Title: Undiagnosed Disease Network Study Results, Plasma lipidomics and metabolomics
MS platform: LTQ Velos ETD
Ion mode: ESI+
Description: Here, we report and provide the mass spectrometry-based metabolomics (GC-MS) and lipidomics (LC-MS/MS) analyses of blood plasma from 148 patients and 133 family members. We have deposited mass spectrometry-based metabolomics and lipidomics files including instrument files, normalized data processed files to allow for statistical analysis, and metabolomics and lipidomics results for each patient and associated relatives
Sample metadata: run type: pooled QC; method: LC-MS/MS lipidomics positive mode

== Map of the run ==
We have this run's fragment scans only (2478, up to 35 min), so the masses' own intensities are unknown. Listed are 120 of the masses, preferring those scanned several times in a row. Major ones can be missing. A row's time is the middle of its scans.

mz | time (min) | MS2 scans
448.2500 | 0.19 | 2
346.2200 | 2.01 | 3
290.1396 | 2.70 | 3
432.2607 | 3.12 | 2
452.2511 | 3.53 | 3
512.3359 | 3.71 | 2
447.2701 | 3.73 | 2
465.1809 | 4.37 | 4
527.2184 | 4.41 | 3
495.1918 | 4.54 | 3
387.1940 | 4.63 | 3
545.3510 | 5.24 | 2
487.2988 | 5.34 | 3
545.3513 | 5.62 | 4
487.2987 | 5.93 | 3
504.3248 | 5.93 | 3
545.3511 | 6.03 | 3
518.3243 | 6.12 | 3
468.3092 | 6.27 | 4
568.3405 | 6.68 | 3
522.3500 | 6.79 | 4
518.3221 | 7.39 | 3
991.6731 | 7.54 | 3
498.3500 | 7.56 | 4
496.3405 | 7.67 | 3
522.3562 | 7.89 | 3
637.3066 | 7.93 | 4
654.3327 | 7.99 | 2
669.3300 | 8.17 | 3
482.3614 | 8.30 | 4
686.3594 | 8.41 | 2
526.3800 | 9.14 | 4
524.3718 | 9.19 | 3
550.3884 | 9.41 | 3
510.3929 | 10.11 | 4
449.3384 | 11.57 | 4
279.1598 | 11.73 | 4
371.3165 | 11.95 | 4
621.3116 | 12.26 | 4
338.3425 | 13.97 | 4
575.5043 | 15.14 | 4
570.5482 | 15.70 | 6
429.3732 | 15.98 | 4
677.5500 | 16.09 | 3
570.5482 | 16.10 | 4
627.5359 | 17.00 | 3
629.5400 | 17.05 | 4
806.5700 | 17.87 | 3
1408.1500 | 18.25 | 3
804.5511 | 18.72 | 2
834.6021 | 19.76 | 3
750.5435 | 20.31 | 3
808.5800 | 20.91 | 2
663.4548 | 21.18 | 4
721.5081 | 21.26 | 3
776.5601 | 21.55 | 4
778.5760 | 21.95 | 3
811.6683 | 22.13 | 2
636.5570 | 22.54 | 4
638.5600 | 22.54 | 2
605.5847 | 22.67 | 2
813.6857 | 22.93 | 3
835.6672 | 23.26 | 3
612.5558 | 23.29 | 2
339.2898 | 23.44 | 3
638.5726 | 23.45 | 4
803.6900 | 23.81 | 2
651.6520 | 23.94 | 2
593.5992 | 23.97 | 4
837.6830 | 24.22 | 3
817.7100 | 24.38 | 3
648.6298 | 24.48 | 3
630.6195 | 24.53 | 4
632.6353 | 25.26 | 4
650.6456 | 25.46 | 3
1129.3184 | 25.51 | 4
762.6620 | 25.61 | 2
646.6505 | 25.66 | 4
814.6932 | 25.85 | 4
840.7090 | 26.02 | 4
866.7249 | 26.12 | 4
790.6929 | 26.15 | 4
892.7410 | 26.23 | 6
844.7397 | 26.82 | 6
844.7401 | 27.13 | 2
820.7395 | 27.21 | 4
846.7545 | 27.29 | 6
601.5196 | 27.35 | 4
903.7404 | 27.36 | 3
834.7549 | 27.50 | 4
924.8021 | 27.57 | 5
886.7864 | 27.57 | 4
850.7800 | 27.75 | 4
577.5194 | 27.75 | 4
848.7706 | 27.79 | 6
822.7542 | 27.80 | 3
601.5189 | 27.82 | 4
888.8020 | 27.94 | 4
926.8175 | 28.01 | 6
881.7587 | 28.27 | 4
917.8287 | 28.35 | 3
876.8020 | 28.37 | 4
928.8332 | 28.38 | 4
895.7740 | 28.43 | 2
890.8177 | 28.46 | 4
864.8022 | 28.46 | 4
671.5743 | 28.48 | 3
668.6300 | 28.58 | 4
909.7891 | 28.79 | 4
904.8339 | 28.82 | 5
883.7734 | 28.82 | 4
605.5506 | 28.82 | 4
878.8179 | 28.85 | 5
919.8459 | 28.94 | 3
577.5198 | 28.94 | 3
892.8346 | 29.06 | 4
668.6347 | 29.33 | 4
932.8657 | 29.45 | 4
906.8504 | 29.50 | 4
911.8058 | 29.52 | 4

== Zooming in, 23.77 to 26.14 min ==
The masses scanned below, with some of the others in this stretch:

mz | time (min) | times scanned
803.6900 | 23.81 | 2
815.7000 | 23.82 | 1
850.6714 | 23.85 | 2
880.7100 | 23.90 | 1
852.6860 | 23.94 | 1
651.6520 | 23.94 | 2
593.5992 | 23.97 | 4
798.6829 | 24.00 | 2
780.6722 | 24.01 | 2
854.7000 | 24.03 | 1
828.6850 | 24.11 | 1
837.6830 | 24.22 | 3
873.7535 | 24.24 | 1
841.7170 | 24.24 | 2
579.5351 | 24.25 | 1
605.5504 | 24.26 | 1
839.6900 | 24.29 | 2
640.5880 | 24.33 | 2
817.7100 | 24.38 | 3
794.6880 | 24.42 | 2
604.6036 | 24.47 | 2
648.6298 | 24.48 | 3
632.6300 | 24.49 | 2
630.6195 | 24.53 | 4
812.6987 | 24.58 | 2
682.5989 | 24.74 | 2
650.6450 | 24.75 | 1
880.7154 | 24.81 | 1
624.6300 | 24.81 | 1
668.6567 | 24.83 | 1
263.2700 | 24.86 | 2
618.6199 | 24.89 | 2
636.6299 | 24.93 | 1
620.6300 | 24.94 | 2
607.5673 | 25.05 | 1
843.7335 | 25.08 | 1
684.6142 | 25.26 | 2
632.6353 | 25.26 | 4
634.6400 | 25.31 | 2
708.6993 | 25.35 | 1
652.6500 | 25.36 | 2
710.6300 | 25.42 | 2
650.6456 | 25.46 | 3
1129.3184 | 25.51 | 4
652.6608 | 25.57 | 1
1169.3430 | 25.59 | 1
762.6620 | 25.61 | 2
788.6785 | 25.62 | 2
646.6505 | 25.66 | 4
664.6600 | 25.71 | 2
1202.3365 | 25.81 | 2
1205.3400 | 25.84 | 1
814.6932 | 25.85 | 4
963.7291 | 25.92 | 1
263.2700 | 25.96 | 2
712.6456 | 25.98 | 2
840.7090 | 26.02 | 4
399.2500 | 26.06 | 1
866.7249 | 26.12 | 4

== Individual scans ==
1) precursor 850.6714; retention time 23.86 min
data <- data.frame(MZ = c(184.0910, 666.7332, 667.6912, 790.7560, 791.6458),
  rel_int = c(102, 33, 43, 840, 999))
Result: The ion is C50H93NO7P+. A better scan would help confirm this. Some main peaks are unassigned, so the spectrum may be mixed.

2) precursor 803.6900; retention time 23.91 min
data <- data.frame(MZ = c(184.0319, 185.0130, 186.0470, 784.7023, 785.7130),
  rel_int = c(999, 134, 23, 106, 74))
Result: Ion formula probably C46H94N2O6P+. The selected precursor is its M+2 isotope peak. (p = 0.56)

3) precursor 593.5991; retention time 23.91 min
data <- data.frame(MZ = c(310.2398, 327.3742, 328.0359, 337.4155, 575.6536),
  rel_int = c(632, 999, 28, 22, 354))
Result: Tentatively CCCCCCCCCCCCCCCCCC(=O)NCCNC(=O)CCCCCCCCCCCCCCCCC or a related isomer (C38H76N2O2, [M+H]+). A better scan would help confirm this. (p = 0.53).
Peaks:
327.3742 C21H47N2+

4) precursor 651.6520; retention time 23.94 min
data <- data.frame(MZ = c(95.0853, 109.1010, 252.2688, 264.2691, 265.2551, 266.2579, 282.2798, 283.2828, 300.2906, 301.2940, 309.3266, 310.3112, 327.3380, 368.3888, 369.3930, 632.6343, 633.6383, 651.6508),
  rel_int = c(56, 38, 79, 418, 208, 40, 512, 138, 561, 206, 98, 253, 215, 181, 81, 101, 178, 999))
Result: Likely inorganic or metal-containing ion. A better scan would help confirm this. (p = 0.78)

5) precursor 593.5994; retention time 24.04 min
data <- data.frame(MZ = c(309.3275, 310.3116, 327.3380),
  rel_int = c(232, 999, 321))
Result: Likely CCCCCCCCCCCCCCCCCC(=O)NCCNC(=O)CCCCCCCCCCCCCCCCC or a close isomer (C38H76N2O2, [M+H]+). (p = 0.75). Likely class: Fatty Acyls.
Peaks:
309.3275 C20H41N2+
310.3116 C20H40NO+
327.3380 C20H43N2O+

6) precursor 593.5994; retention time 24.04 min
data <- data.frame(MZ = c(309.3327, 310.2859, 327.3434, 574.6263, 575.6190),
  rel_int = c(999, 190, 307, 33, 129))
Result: Ion formula probably C38H77N2O2+. Some main peaks are unassigned, so the spectrum may be mixed.

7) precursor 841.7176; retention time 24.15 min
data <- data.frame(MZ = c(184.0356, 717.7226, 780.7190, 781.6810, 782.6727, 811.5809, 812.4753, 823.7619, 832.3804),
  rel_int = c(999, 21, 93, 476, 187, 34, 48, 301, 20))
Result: Ion formula probably C49H98N2O6P+. A better scan would help confirm this.

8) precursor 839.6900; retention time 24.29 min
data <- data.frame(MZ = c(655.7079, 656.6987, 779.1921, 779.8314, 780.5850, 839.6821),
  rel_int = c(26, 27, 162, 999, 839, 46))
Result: The ion is C47H95N2NaO6P+. The selected precursor is its M+2 isotope peak.

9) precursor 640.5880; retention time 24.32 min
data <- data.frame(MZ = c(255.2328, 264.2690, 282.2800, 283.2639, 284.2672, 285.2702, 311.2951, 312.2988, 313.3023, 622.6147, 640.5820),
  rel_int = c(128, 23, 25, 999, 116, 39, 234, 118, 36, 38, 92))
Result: Ion formula probably C39H78NO5+.
Peaks:
255.2328 C16H31O2+
283.2639 C18H35O2+
311.2951 C20H39O2+
640.5820 precursor

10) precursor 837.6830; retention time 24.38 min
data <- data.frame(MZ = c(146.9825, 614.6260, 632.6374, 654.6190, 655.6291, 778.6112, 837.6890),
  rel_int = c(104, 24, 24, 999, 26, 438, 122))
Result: Likely the lipid SM 42:1;O2 (C47H95N2O6P, [M+Na]+). (p = 0.83).
Peaks:
146.9825 C2H5NaO4P+
778.6112 C44H86NNaO6P+ (loss of C3H9N)
837.6890 precursor

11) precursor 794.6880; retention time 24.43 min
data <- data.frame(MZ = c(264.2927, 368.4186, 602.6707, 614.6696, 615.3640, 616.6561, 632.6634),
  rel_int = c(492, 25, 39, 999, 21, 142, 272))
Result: The ion is C48H92NO7+. A better scan would help confirm this.

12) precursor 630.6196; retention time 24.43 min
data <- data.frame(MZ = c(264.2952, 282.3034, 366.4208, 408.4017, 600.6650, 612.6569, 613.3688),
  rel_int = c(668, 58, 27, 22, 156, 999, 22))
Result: The ion is C42H80NO2+. A better scan would help confirm this. Some main peaks are unassigned, so the spectrum may be mixed.

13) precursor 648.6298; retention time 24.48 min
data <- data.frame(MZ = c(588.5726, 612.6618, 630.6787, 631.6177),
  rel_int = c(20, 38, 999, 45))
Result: The ion is C42H82NO3+. A better scan would help confirm this. Some main peaks are unassigned, so the spectrum may be mixed.

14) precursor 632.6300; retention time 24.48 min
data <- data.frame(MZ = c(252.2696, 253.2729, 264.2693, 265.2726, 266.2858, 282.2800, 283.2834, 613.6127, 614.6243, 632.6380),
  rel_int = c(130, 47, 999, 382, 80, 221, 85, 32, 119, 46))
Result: Likely the lipid Cer 42:1;O2 (C42H83NO3, [M+H-H2O]+). (p = 0.83).
Peaks:
252.2696 C17H34N+
264.2693 C18H34N+
266.2858 C18H36N+
282.2800 C18H36NO+
614.6243 C42H80NO+ (loss of H2O)
632.6380 precursor

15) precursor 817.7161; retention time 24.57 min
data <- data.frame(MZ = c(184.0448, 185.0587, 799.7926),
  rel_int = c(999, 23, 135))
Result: Likely the lipid SM 42:0;O2 (C47H97N2O6P, [M+H]+). A better scan would help confirm this. (p = 0.87)

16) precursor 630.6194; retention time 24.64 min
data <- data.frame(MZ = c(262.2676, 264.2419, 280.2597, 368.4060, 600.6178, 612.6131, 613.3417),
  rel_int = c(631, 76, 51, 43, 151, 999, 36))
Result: Ion formula probably C42H80NO2+. A better scan would help confirm this.

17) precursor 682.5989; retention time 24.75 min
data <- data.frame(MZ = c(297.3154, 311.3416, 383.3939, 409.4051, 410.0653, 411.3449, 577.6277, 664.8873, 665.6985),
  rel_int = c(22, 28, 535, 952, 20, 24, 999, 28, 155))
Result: The ion is C41H80NO6+. A better scan would help confirm this.

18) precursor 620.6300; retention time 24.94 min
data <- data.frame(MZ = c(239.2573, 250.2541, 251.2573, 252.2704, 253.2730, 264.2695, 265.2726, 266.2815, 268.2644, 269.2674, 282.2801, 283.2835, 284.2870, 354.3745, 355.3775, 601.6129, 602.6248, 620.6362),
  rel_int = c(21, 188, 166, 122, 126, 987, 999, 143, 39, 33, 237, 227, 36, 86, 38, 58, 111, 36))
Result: Likely inorganic or metal-containing ion. A better scan would help confirm this. (p = 0.77)

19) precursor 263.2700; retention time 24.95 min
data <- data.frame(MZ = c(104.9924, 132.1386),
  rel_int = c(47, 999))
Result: Ion formula probably C14H35N2O2+. (p = 0.74).
Peaks:
132.1386 C7H18NO+

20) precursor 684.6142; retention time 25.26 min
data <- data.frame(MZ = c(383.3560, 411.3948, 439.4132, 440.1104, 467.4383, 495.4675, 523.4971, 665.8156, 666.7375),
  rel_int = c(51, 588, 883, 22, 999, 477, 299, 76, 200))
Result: The ion is C41H82NO6+. A better scan would help confirm this.

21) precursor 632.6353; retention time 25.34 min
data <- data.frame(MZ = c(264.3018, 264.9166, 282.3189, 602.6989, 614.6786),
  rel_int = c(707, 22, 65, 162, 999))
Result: Likely inorganic or metal-containing ion. (p = 0.80)

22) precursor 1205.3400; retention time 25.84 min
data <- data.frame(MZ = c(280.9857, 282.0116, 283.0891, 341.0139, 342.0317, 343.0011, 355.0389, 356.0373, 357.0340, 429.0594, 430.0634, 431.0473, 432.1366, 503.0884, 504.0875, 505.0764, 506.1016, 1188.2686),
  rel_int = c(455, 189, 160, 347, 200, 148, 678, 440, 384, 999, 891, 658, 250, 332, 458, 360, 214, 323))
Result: Likely siloxane background ion. A better scan would help confirm this. (p = 0.93)

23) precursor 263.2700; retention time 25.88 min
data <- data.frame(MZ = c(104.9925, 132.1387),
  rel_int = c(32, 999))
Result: Ion formula probably C14H35N2O2+. (p = 0.74).
Peaks:
132.1387 C7H18NO+

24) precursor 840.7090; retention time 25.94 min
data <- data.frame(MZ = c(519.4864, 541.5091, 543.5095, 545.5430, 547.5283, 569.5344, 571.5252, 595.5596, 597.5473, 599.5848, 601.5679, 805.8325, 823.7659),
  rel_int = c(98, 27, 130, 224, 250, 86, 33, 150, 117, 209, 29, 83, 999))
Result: The ion is C53H94NO6+. A better scan would help confirm this. Some main peaks are unassigned, so the spectrum may be mixed.

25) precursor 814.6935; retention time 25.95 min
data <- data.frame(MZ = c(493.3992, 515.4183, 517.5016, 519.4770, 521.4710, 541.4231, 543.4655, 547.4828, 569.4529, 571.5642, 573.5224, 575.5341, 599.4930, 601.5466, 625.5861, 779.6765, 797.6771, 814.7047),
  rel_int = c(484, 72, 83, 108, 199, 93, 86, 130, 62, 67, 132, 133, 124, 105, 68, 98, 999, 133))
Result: Ion formula probably C51H92NO6+.

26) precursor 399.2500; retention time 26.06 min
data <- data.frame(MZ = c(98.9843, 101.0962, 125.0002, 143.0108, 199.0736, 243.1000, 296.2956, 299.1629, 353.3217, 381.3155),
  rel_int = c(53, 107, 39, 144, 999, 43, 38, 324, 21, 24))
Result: Level 2: Tri(butoxyethyl)phosphate | C18H39O7P | [M+H]+ | CCCCOCCOP(=O)(OCCOCCCC)OCCOCCCC.
Peaks:
98.9843 H4O4P+
101.0962 C6H13O+
125.0002 C2H6O4P+
143.0108 C2H8O5P+
199.0736 C6H16O5P+
243.1000 C8H20O6P+
299.1629 C12H28O6P+

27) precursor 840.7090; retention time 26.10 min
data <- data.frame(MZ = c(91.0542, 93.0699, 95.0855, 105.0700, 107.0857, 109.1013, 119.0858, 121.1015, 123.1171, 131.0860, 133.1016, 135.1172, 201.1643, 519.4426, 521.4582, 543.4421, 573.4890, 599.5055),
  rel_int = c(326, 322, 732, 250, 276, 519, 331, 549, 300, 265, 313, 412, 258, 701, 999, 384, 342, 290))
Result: [M+NH4]+ of TG 50:6, C53H90O6 (rule-based lipid annotation).
Peaks:
91.0542 C7H7+
93.0699 C7H9+
95.0855 C7H11+
105.0700 C8H9+
107.0857 C8H11+
109.1013 C8H13+
119.0858 C9H11+
121.1015 C9H13+
123.1171 C9H15+
131.0860 C10H11+
133.1016 C10H13+
135.1172 C10H15+
201.1643 C15H21+
519.4426 C33H59O4+
521.4582 C33H61O4+
543.4421 C35H59O4+
573.4890 C37H65O4+
599.5055 C39H67O4+

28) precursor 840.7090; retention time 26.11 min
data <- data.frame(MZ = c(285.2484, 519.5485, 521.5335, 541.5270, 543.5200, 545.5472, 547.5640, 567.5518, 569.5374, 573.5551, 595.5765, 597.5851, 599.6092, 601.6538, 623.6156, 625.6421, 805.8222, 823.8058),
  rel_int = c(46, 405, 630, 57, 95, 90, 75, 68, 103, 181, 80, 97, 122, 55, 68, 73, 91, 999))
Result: Ion formula probably C53H94NO6+.

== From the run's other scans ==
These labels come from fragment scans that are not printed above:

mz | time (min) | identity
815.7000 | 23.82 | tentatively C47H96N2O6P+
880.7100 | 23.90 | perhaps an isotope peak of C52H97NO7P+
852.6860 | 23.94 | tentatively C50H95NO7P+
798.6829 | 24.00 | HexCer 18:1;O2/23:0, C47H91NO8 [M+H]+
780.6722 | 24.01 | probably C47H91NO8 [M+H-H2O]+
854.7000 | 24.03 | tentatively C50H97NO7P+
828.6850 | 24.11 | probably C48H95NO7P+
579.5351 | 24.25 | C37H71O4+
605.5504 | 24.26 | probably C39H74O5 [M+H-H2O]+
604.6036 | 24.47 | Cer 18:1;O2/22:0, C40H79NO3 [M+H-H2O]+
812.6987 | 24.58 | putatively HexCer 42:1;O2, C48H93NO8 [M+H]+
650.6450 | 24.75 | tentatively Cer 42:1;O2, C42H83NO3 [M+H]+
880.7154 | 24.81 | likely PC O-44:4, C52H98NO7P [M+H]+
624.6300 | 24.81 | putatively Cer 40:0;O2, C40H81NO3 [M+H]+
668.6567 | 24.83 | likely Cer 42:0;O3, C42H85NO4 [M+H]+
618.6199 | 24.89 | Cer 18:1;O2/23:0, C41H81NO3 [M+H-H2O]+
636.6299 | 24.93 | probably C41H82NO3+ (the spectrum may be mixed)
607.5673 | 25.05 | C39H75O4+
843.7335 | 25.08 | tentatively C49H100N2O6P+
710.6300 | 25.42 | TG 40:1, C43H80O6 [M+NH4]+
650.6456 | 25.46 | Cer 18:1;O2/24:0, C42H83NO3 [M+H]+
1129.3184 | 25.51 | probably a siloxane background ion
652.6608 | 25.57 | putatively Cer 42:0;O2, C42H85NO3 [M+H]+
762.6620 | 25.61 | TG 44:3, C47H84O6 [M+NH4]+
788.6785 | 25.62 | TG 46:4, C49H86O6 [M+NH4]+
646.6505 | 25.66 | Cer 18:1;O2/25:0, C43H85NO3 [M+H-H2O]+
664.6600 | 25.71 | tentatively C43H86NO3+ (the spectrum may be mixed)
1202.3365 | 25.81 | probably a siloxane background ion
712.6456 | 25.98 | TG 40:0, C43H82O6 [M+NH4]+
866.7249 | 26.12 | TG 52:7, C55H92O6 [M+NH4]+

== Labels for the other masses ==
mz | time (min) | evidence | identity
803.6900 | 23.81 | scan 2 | perhaps an isotope peak of C46H94N2O6P+
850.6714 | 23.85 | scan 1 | probably C50H93NO7P+ (the spectrum may be mixed)
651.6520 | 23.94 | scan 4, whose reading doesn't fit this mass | unknown
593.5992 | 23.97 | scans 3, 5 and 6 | likely CCCCCCCCCCCCCCCCCC(=O)NCCNC(=O)CCCCCCCCCCCCCCCCC or an isomer, C38H76N2O2 [M+H]+, usually a lab contaminant
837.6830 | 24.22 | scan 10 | likely SM 42:1;O2, C47H95N2O6P [M+Na]+
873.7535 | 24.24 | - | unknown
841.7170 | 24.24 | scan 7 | tentatively C49H98N2O6P+
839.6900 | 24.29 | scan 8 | perhaps an isotope peak of C47H95N2NaO6P+
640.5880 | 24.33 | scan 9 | tentatively C39H78NO5+
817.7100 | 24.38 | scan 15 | likely SM 42:0;O2, C47H97N2O6P [M+H]+
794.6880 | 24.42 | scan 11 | probably C48H92NO7+
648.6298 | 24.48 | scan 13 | probably C42H82NO3+ (the spectrum may be mixed)
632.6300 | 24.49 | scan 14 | likely Cer 42:1;O2, C42H83NO3 [M+H-H2O]+
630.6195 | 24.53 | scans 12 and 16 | probably C42H80NO2+ (the spectrum may be mixed)
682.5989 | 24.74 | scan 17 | probably C41H80NO6+
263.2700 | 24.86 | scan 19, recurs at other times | tentatively C14H35N2O2+ (perhaps background, or a peak's tail)
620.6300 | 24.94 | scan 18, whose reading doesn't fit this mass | unknown
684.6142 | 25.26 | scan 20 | probably C41H82NO6+
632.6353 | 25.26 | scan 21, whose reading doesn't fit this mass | unknown
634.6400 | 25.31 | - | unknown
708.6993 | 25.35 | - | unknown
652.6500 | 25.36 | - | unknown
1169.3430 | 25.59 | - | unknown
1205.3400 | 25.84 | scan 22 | probably a siloxane background ion
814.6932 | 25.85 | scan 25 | tentatively C51H92NO6+
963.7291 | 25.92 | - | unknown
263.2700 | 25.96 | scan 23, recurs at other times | tentatively C14H35N2O2+ (perhaps background, or a peak's tail)
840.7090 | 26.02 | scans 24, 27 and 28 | TG 50:6, C53H90O6 [M+NH4]+
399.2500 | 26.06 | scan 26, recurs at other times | putatively Tri(butoxyethyl)phosphate, C18H39O7P [M+H]+, usually a lab contaminant (perhaps background, or a peak's tail)